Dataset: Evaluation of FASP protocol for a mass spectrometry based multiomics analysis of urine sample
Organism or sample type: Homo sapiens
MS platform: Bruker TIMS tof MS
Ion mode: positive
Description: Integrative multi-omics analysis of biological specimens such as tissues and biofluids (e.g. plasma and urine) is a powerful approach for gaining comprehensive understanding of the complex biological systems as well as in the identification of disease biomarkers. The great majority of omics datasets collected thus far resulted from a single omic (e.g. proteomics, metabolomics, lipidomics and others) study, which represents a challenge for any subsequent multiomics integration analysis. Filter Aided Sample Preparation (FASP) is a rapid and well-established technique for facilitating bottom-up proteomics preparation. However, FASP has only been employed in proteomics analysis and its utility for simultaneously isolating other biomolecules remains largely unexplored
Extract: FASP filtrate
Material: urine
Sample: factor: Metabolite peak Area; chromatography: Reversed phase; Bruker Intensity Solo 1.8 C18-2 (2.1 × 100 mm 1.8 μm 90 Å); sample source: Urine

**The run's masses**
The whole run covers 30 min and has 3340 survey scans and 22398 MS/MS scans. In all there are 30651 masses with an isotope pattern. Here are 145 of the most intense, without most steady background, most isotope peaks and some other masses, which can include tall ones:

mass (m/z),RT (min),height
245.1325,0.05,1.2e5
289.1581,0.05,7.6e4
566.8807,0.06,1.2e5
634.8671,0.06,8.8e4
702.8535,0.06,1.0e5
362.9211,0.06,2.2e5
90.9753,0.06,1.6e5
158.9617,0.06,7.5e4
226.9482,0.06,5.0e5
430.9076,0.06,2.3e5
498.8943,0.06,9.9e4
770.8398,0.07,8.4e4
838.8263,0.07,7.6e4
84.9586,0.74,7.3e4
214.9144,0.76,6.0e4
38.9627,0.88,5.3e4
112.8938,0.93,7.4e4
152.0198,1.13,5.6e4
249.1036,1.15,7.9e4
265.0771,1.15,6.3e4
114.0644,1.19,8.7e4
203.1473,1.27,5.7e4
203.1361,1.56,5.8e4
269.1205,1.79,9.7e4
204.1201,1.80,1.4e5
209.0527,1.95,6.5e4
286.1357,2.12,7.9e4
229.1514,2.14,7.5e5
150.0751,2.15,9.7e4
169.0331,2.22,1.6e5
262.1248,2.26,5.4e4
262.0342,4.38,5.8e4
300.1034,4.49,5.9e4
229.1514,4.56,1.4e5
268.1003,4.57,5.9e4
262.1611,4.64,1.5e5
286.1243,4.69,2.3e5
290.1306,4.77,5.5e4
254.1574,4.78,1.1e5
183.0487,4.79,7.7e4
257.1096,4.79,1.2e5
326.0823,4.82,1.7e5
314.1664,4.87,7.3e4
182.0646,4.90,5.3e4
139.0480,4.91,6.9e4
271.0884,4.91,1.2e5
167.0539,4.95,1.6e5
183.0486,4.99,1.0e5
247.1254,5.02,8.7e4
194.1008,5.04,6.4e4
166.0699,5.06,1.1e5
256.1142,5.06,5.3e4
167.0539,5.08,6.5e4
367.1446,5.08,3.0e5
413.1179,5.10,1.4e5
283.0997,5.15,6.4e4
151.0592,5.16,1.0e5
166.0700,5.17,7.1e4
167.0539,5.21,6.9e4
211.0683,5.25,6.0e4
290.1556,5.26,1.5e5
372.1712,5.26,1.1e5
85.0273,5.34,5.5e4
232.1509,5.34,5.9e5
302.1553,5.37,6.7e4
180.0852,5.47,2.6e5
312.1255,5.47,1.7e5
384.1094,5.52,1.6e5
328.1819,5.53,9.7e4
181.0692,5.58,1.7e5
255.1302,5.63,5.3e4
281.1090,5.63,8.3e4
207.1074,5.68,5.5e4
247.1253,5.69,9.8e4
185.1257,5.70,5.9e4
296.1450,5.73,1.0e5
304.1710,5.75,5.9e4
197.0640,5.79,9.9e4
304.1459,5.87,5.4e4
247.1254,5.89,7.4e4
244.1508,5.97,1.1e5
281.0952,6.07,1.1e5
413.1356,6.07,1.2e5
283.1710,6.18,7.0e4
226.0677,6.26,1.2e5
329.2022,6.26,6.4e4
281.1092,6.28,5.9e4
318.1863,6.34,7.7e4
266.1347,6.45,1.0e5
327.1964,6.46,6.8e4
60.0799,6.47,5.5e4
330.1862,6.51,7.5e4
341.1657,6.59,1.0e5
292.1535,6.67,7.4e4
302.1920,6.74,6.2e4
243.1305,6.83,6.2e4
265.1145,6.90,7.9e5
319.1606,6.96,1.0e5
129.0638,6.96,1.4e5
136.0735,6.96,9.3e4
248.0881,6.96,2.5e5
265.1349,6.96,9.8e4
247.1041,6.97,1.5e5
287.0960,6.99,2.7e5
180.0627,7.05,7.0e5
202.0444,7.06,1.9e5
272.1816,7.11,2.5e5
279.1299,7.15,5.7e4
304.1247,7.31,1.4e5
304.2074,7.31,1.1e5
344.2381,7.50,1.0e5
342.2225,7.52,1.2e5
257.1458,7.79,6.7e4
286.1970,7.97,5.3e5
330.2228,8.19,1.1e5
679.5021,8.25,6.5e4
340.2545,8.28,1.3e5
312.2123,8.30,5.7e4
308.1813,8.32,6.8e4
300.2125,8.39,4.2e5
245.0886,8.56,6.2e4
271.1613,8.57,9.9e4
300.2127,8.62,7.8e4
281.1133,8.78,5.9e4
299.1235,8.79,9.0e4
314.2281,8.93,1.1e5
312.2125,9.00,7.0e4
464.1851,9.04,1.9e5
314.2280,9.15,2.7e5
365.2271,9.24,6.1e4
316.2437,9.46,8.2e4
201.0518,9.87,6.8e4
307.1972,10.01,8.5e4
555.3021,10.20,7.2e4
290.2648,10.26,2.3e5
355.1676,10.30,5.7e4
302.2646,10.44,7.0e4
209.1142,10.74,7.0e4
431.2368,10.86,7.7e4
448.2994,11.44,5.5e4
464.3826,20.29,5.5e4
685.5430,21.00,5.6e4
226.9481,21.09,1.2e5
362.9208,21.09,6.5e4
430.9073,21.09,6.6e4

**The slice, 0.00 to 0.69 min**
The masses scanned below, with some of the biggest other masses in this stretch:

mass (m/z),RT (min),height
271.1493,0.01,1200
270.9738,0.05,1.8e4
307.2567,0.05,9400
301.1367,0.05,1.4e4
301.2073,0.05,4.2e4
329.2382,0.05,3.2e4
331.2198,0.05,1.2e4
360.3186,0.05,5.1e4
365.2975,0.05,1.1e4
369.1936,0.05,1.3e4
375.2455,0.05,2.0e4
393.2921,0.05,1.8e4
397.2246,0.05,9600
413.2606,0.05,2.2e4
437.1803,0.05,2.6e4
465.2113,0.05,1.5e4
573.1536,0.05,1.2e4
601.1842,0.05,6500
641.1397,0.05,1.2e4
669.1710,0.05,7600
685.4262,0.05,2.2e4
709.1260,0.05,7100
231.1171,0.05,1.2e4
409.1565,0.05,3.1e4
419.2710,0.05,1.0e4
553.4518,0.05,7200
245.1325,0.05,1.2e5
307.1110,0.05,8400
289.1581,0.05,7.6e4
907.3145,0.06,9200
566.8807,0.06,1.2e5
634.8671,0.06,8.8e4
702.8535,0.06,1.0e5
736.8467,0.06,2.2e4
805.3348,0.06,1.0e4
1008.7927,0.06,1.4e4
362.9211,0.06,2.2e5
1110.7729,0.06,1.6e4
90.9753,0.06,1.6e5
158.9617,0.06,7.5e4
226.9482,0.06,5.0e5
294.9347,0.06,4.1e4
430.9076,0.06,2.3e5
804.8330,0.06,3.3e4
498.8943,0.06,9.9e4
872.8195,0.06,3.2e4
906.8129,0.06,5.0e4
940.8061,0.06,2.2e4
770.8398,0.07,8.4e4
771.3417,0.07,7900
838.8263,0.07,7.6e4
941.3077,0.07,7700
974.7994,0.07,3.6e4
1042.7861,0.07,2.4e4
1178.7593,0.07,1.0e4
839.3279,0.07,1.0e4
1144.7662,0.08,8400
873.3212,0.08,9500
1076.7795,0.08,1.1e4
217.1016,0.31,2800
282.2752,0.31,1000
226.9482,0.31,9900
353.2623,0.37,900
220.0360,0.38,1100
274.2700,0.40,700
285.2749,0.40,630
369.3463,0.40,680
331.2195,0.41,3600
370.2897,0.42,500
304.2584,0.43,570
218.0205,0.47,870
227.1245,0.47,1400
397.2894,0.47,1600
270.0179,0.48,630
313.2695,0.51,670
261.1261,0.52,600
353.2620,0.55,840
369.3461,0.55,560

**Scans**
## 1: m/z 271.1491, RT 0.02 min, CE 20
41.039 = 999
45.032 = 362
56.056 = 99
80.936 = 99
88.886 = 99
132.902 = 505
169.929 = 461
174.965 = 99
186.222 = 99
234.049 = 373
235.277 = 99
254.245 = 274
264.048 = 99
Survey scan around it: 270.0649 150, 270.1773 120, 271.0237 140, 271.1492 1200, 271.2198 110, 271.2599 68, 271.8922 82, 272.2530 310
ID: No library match. Formula: undetermined. By mass alone: 45.032 C2H5O+, 41.039 C3H5+.

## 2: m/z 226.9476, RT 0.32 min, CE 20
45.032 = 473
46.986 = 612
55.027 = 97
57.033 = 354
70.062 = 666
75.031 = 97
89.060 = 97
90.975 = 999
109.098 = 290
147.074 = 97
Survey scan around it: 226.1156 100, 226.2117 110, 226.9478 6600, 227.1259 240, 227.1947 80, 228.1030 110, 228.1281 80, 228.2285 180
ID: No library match. Formula: undetermined.

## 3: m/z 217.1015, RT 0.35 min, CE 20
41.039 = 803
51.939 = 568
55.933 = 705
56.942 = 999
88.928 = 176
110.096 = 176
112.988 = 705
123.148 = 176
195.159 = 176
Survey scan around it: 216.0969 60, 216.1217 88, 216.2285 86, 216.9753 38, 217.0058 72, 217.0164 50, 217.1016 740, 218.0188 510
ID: Likely inorganic or metal-containing ion. A better scan would help confirm this. Estimated probability 0.74.

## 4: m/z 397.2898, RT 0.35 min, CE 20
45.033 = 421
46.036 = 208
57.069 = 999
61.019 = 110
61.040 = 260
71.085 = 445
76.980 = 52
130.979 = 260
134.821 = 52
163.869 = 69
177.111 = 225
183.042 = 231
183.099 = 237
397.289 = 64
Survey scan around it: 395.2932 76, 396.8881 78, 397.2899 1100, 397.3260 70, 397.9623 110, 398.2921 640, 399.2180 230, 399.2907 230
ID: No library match. Formula: undetermined. By mass alone: 71.085 C5H11+, 57.069 C4H9+, 45.033 C2H5O+.

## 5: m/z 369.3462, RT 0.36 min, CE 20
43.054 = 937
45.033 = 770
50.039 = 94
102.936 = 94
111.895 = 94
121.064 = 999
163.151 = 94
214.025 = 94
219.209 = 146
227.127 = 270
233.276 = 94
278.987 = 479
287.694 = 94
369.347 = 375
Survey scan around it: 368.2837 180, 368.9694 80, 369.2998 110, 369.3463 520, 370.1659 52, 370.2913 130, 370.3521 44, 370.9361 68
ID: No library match. Formula candidates: C22H45N2O2+, score 0.29. By mass alone: 45.033 C2H5O+, 43.054 C3H7+.

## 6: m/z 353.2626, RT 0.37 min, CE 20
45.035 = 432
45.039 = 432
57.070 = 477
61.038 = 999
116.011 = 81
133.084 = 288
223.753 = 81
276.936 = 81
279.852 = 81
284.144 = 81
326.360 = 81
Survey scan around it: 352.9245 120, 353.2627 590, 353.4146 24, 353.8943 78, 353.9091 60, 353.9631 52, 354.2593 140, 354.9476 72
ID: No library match. Formula: undetermined. By mass alone: 57.070 C4H9+, 45.035 C2H5O+.

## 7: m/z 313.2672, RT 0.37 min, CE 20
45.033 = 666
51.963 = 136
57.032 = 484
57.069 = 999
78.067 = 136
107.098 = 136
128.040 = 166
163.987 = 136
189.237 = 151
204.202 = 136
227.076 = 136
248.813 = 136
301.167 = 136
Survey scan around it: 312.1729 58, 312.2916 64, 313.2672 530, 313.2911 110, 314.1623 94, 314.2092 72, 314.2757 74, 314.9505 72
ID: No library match. Formula: undetermined. By mass alone: 57.069 C4H9+, 57.032 C3H5O+, 45.033 C2H5O+.

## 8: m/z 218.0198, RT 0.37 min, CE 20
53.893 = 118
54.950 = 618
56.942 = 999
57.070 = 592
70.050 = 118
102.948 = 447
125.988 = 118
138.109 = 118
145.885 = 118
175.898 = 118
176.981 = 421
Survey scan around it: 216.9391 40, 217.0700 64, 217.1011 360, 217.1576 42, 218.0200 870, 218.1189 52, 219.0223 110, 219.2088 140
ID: Likely inorganic or metal-containing ion. Estimated probability 0.65.

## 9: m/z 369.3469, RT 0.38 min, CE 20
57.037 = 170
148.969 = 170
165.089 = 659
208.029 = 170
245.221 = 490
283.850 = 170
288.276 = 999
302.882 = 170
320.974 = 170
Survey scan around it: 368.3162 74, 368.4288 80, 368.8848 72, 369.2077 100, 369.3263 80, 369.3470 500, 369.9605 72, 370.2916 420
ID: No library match. Formula candidates: C22H45N2O2+, score 0.17.

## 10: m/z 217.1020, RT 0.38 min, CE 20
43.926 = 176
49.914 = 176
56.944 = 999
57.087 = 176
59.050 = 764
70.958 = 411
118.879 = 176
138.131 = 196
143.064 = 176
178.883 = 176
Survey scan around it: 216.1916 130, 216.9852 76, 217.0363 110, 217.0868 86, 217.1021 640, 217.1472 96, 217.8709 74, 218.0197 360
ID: Likely inorganic or metal-containing ion. A better scan would help confirm this. Estimated probability 0.78.

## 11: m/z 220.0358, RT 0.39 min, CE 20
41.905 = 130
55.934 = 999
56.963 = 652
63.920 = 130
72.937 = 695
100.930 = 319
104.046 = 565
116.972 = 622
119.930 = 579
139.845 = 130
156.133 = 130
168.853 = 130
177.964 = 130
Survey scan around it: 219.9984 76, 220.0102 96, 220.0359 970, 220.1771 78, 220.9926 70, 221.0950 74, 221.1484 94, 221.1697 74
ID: Likely inorganic or metal-containing ion. Estimated probability 0.65.

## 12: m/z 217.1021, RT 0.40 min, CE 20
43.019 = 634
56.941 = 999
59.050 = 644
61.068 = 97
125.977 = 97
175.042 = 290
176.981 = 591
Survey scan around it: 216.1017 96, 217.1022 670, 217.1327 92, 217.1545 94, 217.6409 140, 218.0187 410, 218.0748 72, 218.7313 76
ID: Likely inorganic or metal-containing ion. A better scan would help confirm this. Estimated probability 0.78.

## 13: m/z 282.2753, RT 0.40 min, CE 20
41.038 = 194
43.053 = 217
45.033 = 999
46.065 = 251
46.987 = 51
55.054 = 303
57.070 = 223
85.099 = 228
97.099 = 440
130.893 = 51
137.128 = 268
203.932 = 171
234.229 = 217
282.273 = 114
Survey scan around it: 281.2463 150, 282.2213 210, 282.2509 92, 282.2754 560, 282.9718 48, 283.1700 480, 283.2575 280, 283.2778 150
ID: Ion formula C18H36NO+; adduct and structure open. A better scan would help confirm this. Estimated probability 0.93.
Peaks: m/z 97.099 C7H13+ loss of C11H23NO; m/z 57.070 C4H9+; m/z 55.054 C4H7+; m/z 46.065 C2H8N+; m/z 45.033 C2H5O+; m/z 43.053 C3H7+; m/z 41.038 C3H5+

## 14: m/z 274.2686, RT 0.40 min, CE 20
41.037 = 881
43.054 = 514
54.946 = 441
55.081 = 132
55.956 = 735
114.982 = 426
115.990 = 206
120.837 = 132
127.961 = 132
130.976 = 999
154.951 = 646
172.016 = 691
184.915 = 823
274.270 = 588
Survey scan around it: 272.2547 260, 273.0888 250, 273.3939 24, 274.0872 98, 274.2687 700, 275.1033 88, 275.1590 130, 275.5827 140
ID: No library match. Formula: undetermined. By mass alone: 43.054 C3H7+, 41.037 C3H5+.

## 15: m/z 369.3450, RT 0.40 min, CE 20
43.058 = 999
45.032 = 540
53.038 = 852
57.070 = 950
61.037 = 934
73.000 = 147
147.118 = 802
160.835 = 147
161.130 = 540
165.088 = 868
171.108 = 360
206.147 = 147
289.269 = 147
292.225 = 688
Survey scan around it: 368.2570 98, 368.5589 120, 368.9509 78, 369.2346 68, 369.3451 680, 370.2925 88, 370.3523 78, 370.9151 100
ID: Ion formula probably C27H45+. The call may need more than this one scan. Some main peaks are unassigned, so the spectrum may be mixed.

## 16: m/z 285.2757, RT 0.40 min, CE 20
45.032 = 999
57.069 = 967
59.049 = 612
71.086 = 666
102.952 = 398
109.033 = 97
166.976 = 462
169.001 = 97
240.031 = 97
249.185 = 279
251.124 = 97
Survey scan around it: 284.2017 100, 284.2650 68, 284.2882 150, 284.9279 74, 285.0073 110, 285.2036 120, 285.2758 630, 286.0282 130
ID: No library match. Formula candidates: C18H37O2+, score 0.57. Top candidate: [M+H]+ of C18H36O2. If C18H37O2+: peaks explained: 71.086 C5H11+, 59.049 C3H7O+, 57.069 C4H9+, 45.032 C2H5O+.

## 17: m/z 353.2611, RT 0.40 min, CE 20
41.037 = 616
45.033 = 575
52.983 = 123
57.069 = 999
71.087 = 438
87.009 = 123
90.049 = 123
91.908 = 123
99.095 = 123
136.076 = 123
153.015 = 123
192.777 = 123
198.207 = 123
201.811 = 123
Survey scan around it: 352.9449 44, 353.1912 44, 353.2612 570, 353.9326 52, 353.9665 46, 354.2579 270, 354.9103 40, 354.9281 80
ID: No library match. Formula: undetermined. By mass alone: 87.009 C3H3O3+, 71.087 C5H11+, 57.069 C4H9+, 45.033 C2H5O+, 41.037 C3H5+.

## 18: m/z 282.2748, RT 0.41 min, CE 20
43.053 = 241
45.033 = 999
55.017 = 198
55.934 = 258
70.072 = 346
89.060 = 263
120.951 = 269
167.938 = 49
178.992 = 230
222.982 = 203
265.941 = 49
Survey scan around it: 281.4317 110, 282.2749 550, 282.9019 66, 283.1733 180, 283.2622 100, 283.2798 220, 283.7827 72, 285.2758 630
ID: Ion formula C18H36NO+; adduct and structure open. A better scan would help confirm this. Some main peaks are unassigned, so the spectrum may be mixed.

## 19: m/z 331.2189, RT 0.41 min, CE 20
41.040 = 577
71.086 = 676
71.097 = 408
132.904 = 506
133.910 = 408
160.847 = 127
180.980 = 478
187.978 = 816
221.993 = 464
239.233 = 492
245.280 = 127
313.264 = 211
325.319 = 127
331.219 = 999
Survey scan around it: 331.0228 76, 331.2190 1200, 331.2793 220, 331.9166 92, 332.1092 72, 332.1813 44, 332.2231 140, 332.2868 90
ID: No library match. Formula: undetermined. By mass alone: 71.086 C5H11+, 41.040 C3H5+.

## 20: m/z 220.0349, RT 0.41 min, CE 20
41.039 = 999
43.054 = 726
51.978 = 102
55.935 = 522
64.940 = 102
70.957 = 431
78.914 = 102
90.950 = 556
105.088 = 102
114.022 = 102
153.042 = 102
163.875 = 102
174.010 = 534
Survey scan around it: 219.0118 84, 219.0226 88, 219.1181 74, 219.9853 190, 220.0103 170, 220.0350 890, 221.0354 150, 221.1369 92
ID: Likely inorganic or metal-containing ion. A better scan would help confirm this. Estimated probability 0.78.

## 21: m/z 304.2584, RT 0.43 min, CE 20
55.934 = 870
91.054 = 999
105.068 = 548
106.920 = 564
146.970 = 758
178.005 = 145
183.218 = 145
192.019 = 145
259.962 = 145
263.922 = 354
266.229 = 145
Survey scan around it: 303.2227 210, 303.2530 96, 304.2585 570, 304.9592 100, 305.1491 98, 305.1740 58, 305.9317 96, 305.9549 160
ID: Ion formula C18H35NNaO+; adduct and structure open. This ion alone may not settle the call. Some main peaks are unassigned, so the spectrum may be mixed.

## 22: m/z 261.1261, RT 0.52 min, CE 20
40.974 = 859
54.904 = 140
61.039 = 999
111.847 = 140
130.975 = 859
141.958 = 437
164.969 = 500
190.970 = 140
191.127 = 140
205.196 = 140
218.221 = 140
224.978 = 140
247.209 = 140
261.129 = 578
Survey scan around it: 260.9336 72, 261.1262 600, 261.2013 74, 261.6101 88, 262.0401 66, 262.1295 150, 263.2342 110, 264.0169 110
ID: Ion formula probably C10H22NaO6+. This ion alone may not settle the call. Some main peaks are unassigned, so the spectrum may be mixed.

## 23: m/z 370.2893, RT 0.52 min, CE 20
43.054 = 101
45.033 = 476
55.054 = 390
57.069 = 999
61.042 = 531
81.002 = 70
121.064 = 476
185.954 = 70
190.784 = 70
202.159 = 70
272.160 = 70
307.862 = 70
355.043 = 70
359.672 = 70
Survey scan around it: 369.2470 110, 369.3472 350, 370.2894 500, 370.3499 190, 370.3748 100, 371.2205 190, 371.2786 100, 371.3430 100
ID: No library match. Formula: undetermined. By mass alone: 57.069 C4H9+, 55.054 C4H7+, 45.033 C2H5O+, 43.054 C3H7+.

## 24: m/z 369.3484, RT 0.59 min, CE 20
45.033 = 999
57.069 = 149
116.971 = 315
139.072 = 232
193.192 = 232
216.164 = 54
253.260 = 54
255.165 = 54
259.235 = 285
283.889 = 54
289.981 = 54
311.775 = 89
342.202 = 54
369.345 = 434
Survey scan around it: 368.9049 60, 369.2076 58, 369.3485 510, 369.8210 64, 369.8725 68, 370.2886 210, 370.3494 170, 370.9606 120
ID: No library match. Formula: undetermined. By mass alone: 57.069 C4H9+, 45.033 C2H5O+.

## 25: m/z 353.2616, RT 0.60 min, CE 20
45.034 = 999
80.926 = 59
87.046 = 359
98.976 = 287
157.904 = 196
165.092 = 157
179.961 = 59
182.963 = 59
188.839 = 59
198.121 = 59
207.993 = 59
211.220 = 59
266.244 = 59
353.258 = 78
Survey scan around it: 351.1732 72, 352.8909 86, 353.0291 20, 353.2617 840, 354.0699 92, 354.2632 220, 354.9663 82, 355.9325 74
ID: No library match. Formula: undetermined. By mass alone: 87.046 C4H7O2+, 45.034 C2H5O+.

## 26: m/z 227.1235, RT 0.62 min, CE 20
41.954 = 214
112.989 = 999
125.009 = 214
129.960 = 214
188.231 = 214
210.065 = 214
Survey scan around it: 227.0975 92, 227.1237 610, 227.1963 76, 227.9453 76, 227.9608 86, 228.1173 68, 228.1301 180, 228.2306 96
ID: Ion formula probably C12H19O4+. A better scan would help confirm this. Some main peaks are unassigned, so the spectrum may be mixed.

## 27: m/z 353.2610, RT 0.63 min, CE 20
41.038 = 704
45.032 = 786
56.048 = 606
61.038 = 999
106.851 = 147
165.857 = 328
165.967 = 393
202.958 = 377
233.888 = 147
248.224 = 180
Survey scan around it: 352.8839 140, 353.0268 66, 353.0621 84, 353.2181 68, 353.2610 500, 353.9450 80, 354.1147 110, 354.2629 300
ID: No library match. Formula: undetermined. By mass alone: 56.048 C3H6N+, 45.032 C2H5O+, 41.038 C3H5+. The spectrum may be mixed.

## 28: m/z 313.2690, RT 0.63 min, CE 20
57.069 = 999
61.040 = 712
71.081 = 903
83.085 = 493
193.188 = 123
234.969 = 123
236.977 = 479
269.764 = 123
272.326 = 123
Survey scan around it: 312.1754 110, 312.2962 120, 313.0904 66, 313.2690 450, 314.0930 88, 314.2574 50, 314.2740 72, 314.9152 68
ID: Ion formula probably C19H37O3+. The call may need more than this one scan. Some main peaks are unassigned, so the spectrum may be mixed.

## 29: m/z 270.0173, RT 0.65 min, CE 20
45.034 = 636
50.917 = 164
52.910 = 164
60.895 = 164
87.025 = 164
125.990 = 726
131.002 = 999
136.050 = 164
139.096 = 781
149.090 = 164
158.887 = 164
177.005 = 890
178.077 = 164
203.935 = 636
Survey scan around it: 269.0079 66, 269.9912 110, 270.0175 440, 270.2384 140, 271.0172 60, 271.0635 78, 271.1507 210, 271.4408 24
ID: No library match. Formula: undetermined. By mass alone: 45.034 C2H5O+.

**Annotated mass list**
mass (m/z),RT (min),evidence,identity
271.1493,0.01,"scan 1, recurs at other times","unknown (perhaps background, or a peak's tail)"
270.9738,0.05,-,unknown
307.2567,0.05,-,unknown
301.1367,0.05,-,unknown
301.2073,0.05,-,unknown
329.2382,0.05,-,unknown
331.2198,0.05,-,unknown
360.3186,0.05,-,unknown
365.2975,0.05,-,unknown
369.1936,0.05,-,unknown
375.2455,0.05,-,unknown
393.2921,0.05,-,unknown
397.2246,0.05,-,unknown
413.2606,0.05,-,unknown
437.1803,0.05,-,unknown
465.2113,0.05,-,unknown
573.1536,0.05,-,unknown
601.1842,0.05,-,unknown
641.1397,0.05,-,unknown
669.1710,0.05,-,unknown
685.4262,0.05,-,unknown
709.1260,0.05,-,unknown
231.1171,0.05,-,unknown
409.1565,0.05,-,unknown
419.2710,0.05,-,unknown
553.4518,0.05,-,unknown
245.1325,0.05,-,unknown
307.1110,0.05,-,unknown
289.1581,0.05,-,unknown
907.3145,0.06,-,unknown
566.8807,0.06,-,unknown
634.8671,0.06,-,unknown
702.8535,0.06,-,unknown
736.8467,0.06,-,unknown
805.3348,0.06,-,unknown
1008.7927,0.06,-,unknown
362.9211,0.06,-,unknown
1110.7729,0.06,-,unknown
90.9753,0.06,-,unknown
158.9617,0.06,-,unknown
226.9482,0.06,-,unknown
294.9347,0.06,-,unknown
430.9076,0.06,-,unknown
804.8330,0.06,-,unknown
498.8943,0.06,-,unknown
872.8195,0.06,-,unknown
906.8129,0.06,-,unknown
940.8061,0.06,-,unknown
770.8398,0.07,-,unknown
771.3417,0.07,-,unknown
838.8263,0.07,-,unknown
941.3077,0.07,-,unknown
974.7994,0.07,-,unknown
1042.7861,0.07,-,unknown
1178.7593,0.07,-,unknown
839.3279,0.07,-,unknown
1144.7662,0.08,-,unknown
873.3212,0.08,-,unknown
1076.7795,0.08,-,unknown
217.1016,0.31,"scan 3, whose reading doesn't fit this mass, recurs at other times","unknown (perhaps background, or a peak's tail)"
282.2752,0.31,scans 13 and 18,probably C18H36NO+
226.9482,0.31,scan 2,unknown
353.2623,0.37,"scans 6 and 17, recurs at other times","unknown (perhaps background, or a peak's tail)"
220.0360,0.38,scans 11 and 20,probably an inorganic or metal-containing ion
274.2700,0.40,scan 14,unknown
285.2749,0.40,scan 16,unknown
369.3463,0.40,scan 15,tentatively C27H45+ (the spectrum may be mixed)
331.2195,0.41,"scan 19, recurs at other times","unknown (perhaps background, or a peak's tail)"
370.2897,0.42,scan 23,unknown
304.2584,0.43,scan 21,probably C18H35NNaO+ (the spectrum may be mixed)
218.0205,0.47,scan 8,probably an inorganic or metal-containing ion
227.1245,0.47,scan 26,tentatively C12H19O4+ (the spectrum may be mixed)
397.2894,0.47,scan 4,unknown
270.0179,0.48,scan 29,unknown
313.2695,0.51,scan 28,tentatively C19H37O3+ (the spectrum may be mixed)
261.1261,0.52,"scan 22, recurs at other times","tentatively C10H22NaO6+ (the spectrum may be mixed) (perhaps background, or a peak's tail)"
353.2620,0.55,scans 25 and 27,unknown
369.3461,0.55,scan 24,unknown